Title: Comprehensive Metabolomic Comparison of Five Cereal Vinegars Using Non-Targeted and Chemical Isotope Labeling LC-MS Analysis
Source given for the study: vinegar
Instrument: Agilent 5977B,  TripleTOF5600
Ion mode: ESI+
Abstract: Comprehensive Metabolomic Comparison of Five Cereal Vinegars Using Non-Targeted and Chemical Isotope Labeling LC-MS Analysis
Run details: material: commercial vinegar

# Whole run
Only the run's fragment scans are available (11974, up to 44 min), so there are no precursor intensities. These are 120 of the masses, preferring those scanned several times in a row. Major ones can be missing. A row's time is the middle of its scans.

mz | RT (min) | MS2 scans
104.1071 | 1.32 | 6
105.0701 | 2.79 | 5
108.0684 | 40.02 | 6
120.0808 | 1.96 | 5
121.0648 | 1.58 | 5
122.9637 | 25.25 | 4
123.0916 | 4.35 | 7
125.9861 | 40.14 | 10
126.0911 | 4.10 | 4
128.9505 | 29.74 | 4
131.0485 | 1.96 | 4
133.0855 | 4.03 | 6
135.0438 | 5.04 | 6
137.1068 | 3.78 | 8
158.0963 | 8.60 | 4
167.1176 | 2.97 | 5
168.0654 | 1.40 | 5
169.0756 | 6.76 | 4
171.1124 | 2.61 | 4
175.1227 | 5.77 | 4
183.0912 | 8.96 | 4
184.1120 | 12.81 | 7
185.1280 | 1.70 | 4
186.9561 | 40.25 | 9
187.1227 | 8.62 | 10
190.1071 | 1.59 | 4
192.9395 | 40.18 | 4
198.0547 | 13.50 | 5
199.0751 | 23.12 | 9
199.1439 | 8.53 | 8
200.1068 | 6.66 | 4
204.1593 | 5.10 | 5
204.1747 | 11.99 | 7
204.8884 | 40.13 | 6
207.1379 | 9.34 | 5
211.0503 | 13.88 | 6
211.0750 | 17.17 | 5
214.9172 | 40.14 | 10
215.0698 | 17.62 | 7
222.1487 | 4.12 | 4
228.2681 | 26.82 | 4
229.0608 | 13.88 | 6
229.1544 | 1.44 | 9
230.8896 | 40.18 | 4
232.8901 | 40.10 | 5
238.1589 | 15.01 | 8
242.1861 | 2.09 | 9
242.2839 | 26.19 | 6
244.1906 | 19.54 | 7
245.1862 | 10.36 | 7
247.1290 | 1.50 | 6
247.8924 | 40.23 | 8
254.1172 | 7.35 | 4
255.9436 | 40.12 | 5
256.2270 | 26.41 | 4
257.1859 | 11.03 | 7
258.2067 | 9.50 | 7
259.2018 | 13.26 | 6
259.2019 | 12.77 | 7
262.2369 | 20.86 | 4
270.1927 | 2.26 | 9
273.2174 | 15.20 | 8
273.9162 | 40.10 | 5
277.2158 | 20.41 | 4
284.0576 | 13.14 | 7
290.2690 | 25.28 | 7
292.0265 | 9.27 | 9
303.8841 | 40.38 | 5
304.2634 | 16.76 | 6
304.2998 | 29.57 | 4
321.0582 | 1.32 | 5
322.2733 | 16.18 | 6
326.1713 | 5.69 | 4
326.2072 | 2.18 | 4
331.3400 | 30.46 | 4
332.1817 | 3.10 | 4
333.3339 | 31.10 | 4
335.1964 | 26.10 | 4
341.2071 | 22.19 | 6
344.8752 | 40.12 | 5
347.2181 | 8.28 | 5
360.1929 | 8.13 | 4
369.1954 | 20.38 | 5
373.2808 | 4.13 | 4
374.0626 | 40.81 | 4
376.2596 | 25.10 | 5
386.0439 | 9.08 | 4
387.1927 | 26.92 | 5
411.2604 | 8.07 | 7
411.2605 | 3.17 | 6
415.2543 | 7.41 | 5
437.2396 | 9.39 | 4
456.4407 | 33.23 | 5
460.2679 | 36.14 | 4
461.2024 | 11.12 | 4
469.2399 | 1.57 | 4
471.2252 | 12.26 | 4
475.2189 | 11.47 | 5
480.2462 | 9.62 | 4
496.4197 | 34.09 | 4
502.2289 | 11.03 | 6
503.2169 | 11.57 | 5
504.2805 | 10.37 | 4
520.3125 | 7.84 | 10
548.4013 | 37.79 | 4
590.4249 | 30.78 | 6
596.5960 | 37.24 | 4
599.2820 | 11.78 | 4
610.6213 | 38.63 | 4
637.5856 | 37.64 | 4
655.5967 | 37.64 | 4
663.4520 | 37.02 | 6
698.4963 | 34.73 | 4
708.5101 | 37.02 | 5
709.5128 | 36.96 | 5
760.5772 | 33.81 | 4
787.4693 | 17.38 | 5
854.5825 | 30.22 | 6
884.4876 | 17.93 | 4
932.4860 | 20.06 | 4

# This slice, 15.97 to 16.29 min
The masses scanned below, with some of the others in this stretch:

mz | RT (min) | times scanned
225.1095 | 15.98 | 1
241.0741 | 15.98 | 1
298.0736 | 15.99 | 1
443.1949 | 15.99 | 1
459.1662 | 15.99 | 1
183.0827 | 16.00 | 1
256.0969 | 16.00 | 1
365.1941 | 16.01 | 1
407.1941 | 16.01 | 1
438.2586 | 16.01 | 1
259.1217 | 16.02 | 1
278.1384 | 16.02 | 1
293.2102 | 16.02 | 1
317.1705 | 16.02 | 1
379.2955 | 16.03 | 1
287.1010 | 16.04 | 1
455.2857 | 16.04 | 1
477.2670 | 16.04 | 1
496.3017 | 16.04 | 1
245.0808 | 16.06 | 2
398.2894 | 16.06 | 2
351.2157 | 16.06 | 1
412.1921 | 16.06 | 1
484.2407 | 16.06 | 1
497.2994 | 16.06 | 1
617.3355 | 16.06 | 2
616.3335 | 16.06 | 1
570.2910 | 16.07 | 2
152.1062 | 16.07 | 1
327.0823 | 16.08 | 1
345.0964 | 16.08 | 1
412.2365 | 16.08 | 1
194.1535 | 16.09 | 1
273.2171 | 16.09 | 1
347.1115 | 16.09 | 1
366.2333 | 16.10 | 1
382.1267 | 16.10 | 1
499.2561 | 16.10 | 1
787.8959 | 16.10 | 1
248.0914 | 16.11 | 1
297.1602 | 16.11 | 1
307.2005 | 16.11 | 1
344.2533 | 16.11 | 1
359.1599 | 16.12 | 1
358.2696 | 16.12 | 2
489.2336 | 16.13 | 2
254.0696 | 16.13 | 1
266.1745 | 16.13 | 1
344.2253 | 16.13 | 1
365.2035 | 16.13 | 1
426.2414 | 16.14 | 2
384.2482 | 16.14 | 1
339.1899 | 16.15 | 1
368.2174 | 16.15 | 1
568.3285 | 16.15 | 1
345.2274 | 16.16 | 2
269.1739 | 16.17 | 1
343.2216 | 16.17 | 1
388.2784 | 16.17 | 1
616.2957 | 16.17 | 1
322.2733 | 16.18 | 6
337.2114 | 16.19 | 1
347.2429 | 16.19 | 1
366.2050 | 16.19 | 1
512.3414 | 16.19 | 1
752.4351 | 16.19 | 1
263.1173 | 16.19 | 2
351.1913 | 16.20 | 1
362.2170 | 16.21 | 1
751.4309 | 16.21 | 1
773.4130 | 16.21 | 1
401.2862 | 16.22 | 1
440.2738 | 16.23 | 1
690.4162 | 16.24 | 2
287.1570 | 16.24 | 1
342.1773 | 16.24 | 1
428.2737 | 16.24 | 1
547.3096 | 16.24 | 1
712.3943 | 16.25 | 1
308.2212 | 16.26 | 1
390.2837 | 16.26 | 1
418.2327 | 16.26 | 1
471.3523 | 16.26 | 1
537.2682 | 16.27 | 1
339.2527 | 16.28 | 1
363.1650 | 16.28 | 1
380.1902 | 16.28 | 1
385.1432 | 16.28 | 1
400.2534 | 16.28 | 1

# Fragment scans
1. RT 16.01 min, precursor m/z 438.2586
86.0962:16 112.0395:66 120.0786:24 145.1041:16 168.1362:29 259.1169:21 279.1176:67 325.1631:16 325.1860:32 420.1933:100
Fragments with one fitting formula: 112.0395 C5H6NO2+, 86.0962 C5H12N+. Often a marker: 86.0962 (leucine or isoleucine immonium); isomers are possible.

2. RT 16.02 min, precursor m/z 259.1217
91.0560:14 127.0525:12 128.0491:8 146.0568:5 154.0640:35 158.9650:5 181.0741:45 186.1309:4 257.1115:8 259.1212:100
Neutral losses: C6H6 to 181.0741. Fragments with one fitting formula: 128.0491 C9H6N+.

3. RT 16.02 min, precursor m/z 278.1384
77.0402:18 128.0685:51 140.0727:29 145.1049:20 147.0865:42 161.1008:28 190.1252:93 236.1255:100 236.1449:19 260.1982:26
Ion formula probably C15H20NO4+. Much of the strong signal is not assigned to this ion.

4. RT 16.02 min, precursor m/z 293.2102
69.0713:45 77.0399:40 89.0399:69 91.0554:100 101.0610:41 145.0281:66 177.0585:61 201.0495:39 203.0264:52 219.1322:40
Ion formula probably C18H29O3+.

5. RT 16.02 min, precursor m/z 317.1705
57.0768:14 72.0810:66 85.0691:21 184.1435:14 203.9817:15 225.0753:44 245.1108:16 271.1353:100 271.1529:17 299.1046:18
Fragments with one fitting formula: 72.0810 C4H10N+.

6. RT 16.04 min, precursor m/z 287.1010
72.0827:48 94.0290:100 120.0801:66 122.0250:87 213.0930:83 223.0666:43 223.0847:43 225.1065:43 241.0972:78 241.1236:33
Neutral losses: CH2O2 to 241.0972, CH2O2 + H2O to 223.0847.

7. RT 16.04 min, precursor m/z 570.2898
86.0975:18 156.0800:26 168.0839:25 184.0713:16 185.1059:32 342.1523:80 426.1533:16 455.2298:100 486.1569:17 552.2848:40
C29H40N5O7+; most likely C29H39N5O7 as [M+H]+. No structure assigned. A better scan would help confirm this. (p = 0.90).
Peak formulas, by exact mass:
  86.0975 C5H12N+
  156.0800 C11H10N+
  184.0713 C7H10N3O3+
  342.1523 C14H22N4O6+•
  426.1533 C23H24NO7+ (C6H16N4 lost)
  455.2298 C24H31N4O5+ (C5H9NO2 lost)
  552.2848 C29H38N5O6+ (H2O lost)

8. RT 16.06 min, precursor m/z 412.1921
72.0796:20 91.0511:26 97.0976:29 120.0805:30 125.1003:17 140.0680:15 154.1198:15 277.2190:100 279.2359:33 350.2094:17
Fragments with one fitting formula: 120.0805 C8H10N+. Often a marker: 120.0805 (phenylalanine immonium); isomers are possible.

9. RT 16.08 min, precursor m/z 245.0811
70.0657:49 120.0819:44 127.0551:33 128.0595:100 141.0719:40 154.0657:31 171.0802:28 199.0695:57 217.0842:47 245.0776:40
Neutral losses: C2H2O3 to 171.0802. Fragments with one fitting formula: 127.0551 C10H7+, 70.0657 C4H8N+. Often a marker: 70.0657 (proline immonium); isomers are possible.

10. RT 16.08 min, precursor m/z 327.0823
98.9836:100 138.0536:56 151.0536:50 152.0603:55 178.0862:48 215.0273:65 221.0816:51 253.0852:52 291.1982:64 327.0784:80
Unassigned.

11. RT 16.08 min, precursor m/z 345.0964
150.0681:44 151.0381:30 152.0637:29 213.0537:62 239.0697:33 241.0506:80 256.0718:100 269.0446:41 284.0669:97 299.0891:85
Neutral losses: C5H8O4 to 213.0537.

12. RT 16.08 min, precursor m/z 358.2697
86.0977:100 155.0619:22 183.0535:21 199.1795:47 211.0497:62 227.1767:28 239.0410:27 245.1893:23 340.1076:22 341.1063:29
Ion formula probably C18H36N3O4+.

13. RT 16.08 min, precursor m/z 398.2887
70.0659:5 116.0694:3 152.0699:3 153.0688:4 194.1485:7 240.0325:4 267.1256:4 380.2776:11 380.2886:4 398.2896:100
Ion formula probably C22H40NO5+.

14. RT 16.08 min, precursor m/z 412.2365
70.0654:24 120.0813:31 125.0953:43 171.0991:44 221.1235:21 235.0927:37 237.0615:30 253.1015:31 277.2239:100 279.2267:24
Fragments with one fitting formula: 120.0813 C8H10N+, 70.0654 C4H8N+. Often a marker: 120.0813 (phenylalanine immonium), 70.0654 (proline immonium); isomers are possible.

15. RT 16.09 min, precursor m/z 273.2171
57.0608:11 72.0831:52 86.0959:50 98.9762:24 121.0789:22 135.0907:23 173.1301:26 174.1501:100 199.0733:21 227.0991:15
Fragments with one fitting formula: 174.1501 C9H20NO2+, 86.0959 C5H12N+. Often a marker: 86.0959 (leucine or isoleucine immonium); isomers are possible.

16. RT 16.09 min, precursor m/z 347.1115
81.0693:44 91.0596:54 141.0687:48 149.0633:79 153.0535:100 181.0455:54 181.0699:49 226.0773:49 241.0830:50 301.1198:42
Fragments with one fitting formula: 81.0693 C6H9+.

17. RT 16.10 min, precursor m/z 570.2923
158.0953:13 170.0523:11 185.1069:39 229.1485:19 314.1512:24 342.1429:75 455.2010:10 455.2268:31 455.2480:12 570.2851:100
Unknown.

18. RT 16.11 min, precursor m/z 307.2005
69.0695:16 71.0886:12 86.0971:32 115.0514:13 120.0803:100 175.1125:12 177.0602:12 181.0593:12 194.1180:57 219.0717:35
C17H27N2O3+; most likely C17H26N2O3 as [M+H]+. No structure assigned. (p = 0.85). Likely class: Carboxylic acids and derivatives.
Peak formulas, by exact mass:
  69.0695 C5H9+
  86.0971 C5H12N+
  115.0514 C4H7N2O2+ (C13H20O lost)
  120.0803 C8H10N+ (C9H17NO3 lost)
  175.1125 C12H15O+ (C5H12N2O2 lost)
  194.1180 C11H16NO2+ (C6H11NO lost)
Possible structures for C17H26N2O3 [M+H]+ (probability):
  30% CCOC(=O)C(Cc1ccccc1)NC(=O)C(N)CC(C)C
  9% CC(=O)C(CC(C)C)NC(=O)C(O)C(N)Cc1ccccc1
  61% something else

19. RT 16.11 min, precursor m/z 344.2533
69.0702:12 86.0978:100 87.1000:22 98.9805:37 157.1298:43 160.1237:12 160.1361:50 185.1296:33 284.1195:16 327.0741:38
Ion formula probably C20H35NNaO2+. Another ion of the same compound would help confirm this.

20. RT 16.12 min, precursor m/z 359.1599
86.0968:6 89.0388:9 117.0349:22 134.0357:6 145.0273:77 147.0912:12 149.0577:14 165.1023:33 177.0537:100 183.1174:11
C19H23N2O5+; most likely C19H22N2O5 as [M+H]+. No structure assigned. (p = 0.81). Likely class: Cinnamic acids and derivatives.
Peak formulas, by exact mass:
  86.0968 C5H12N+
  89.0388 C7H5+
  147.0912 C9H11N2+
  165.1023 C9H13N2O+ (C10H10O4 lost)
  177.0537 C10H9O3+ (C9H14N2O2 lost)
  183.1174 C14H15+ (C5H8N2O5 lost)

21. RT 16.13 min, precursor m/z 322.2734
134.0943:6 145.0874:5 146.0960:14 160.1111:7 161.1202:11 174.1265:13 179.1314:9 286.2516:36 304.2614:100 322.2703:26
Neutral losses: 2 H2O to 286.2516.

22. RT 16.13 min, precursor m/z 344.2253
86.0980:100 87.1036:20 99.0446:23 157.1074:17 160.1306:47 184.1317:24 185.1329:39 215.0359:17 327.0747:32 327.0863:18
Ion formula probably C17H31N2O5+. What was isolated is the M+1 isotope of that ion.

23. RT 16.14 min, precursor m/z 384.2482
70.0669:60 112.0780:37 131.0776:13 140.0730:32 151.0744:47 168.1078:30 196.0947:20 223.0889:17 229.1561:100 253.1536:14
C19H34N3O5+; most likely C19H33N3O5 as [M+H]+. No structure assigned.

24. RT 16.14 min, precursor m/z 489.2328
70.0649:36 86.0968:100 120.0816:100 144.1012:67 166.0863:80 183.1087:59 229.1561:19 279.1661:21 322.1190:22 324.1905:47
Fragments with one fitting formula: 120.0816 C8H10N+, 86.0968 C5H12N+, 70.0649 C4H8N+. Often a marker: 120.0816 (phenylalanine immonium), 86.0968 (leucine or isoleucine immonium), 70.0649 (proline immonium); isomers are possible.

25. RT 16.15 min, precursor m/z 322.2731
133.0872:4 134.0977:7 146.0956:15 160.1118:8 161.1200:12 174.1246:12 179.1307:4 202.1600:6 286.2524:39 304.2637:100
C20H36NO2+; most likely C20H35NO2 as [M+H]+. No structure assigned. (p = 0.98).
Peak formulas, by exact mass:
  134.0977 C9H12N+ (C11H24O2 lost)
  146.0956 C10H12N+
  160.1118 C11H14N+
  161.1200 C11H15N+•
  286.2524 C20H32N+ (2 H2O lost)
  304.2637 C20H34NO+ (H2O lost)

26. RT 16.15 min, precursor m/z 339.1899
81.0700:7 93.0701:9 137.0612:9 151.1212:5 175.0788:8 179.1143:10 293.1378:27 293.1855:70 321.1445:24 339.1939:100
Neutral losses: CH2O2 to 293.1855. Fragments with one fitting formula: 93.0701 C7H9+, 81.0700 C6H9+.

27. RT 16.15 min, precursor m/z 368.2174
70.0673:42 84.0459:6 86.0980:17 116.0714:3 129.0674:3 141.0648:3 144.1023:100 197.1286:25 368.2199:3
C18H30N3O5+; most likely C18H29N3O5 as [M+H]+. No structure assigned. (p = 0.91). Likely class: Carboxylic acids and derivatives.
Peak formulas, by exact mass:
  144.1023 C7H14NO2+
  197.1286 C10H17N2O2+ (C8H13NO3 lost)
  368.2199 C18H30N3O5+ (precursor)
Possible structures for C18H29N3O5 [M+H]+ (probability):
  10% CCOC(=O)C1CCCN1C(=O)C(NC(=O)C1CCC(=O)N1)C(C)CC (in silico)
  90% something else

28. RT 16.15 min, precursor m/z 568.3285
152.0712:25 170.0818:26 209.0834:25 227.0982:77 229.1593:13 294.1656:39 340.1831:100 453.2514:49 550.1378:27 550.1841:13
Fragments with one fitting formula: 152.0712 C8H10NO2+.

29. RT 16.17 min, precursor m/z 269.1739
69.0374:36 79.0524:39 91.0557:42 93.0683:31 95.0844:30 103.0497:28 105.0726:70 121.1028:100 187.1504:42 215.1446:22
Not annotated.

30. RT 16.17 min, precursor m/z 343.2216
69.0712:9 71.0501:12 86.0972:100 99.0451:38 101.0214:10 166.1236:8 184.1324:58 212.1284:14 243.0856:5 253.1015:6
C17H31N2O5+; most likely C17H30N2O5 as [M+H]+. No structure assigned. (p = 0.89). Likely class: Carboxylic acids and derivatives.
Peak formulas, by exact mass:
  71.0501 C4H7O+
  86.0972 C5H12N+
  99.0451 C5H7O2+
  166.1236 C10H16NO+ (C7H15NO4 lost)
  184.1324 C10H18NO2+ (C7H13NO3 lost)
  212.1284 C11H18NO3+ (C6H13NO2 lost)

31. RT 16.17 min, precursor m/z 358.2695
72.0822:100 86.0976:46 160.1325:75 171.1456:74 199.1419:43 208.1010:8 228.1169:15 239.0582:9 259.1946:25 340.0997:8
Ion formula probably C18H36N3O4+. A better scan would help confirm this.

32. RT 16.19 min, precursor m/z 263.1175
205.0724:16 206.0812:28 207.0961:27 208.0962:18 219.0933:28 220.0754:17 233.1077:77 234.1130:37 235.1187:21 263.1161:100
Neutral losses: CH2O to 233.1077.

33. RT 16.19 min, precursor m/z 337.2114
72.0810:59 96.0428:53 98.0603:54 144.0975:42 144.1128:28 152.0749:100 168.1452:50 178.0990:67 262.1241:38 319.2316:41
Fragments with one fitting formula: 144.1128 C6H14N3O+, 72.0810 C4H10N+.

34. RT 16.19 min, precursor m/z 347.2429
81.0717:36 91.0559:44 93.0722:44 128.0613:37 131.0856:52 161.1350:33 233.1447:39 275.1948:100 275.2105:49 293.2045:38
Ion formula probably C18H35O6+. The call may need more than this one scan. Much of the strong signal is not assigned to this ion.

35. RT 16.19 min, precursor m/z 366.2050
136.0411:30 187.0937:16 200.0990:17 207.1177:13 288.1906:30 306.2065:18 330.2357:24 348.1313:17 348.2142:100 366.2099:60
No annotation.

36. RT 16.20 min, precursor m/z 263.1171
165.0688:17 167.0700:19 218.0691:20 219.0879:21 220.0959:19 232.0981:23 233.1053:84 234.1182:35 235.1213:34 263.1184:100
The ion is C17H15N2O+. A better scan would help confirm this.

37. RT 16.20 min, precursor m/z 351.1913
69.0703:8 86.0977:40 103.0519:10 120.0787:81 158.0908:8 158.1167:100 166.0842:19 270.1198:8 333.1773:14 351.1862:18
C18H27N2O5+; most likely C18H26N2O5 as [M+H]+. No structure assigned. (p = 0.97).
Peak formulas, by exact mass:
  69.0703 C5H9+
  86.0977 C5H12N+
  158.1167 C8H16NO2+ (C10H11NO3 lost)
Possible structures for C18H26N2O5 [M+H]+ (probability):
  15% CCC(C)C(NC(=O)C(C)O)C(=O)NC(Cc1ccccc1)C(=O)O (in silico)
  3% CC(C)CC(NC(=O)C(C)O)C(=O)NC(Cc1ccccc1)C(=O)O (in silico)
  82% something else

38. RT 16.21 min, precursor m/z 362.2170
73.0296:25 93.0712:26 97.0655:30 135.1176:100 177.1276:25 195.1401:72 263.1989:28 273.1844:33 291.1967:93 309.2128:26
Fragments with one fitting formula: 135.1176 C10H15+, 97.0655 C6H9O+, 73.0296 C3H5O2+.

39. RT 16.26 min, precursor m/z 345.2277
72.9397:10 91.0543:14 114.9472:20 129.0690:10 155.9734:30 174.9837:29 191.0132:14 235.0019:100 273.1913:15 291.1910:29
Fragments with one fitting formula: 91.0543 C7H7+.

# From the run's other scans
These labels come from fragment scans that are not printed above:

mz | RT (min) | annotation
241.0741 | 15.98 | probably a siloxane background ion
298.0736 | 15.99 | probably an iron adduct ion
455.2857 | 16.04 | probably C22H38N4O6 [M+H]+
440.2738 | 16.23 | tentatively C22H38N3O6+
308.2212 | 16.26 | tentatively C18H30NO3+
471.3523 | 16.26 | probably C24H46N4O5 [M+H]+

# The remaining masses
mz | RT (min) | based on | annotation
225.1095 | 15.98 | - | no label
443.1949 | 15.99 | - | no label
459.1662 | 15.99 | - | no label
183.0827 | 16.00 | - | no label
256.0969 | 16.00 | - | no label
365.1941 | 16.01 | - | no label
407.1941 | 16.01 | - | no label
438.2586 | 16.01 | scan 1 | no label
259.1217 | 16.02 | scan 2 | no label
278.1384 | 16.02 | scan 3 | tentatively C15H20NO4+ (the spectrum may be mixed)
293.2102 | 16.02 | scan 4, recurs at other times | tentatively C18H29O3+ (perhaps background, or a peak's tail)
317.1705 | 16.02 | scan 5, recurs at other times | no label (perhaps background, or a peak's tail)
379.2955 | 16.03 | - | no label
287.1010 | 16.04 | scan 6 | no label
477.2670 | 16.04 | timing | probably [M+Na]+ of the molecule that gives 455.2857 (C22H38N4O6)
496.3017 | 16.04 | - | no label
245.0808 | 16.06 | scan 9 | no label
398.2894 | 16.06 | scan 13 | tentatively C22H40NO5+
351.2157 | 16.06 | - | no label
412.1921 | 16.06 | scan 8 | no label
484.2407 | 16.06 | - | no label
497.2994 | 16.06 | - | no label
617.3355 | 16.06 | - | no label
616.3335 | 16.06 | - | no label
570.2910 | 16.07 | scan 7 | probably C29H39N5O7 [M+H]+
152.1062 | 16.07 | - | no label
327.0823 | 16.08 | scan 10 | no label
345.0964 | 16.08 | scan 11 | no label
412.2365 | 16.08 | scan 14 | no label
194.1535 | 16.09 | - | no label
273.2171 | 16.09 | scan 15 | no label
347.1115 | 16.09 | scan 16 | no label
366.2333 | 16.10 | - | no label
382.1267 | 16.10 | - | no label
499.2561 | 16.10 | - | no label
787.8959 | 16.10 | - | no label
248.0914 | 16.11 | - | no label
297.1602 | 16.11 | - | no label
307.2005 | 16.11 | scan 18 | probably C17H26N2O3 [M+H]+
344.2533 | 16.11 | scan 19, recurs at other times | tentatively C20H35NNaO2+ (perhaps background, or a peak's tail)
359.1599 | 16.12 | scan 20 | probably C19H22N2O5 [M+H]+
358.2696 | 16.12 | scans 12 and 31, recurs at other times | tentatively C18H36N3O4+ (perhaps background, or a peak's tail)
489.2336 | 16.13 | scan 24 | no label
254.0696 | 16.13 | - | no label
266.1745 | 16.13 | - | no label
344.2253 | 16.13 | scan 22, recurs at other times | perhaps an isotope peak of C17H31N2O5+ (perhaps background, or a peak's tail)
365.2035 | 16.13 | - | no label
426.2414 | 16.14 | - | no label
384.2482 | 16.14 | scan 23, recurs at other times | probably C19H33N3O5 [M+H]+ (perhaps background, or a peak's tail)
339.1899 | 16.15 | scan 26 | no label
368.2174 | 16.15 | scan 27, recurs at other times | probably C18H29N3O5 [M+H]+ (perhaps background, or a peak's tail)
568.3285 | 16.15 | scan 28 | no label
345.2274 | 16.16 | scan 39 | no label
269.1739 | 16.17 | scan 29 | no label
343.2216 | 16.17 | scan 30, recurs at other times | probably C17H30N2O5 [M+H]+ (perhaps background, or a peak's tail)
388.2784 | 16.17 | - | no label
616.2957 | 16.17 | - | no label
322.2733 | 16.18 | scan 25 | probably C20H35NO2 [M+H]+
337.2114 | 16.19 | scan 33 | no label
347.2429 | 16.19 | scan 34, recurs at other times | tentatively C18H35O6+ (the spectrum may be mixed) (perhaps background, or a peak's tail)
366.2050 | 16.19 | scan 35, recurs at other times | no label (perhaps background, or a peak's tail)
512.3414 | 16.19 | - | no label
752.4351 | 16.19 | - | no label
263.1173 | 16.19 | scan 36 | probably C17H15N2O+
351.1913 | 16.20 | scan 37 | probably C18H26N2O5 [M+H]+
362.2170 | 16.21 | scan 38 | no label
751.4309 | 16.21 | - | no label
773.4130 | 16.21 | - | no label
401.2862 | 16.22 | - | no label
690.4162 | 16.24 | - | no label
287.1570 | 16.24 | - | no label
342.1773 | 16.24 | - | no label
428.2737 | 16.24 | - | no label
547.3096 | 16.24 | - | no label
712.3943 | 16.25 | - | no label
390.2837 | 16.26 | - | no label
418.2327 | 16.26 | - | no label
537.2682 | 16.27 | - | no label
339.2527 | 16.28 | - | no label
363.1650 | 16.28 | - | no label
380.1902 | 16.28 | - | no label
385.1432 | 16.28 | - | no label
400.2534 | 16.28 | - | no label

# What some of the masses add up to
- At 16.04 min, 2 masses probably come from one molecule, C22H38N4O6: 455.2857 [M+H]+ and 477.2670 [M+Na]+.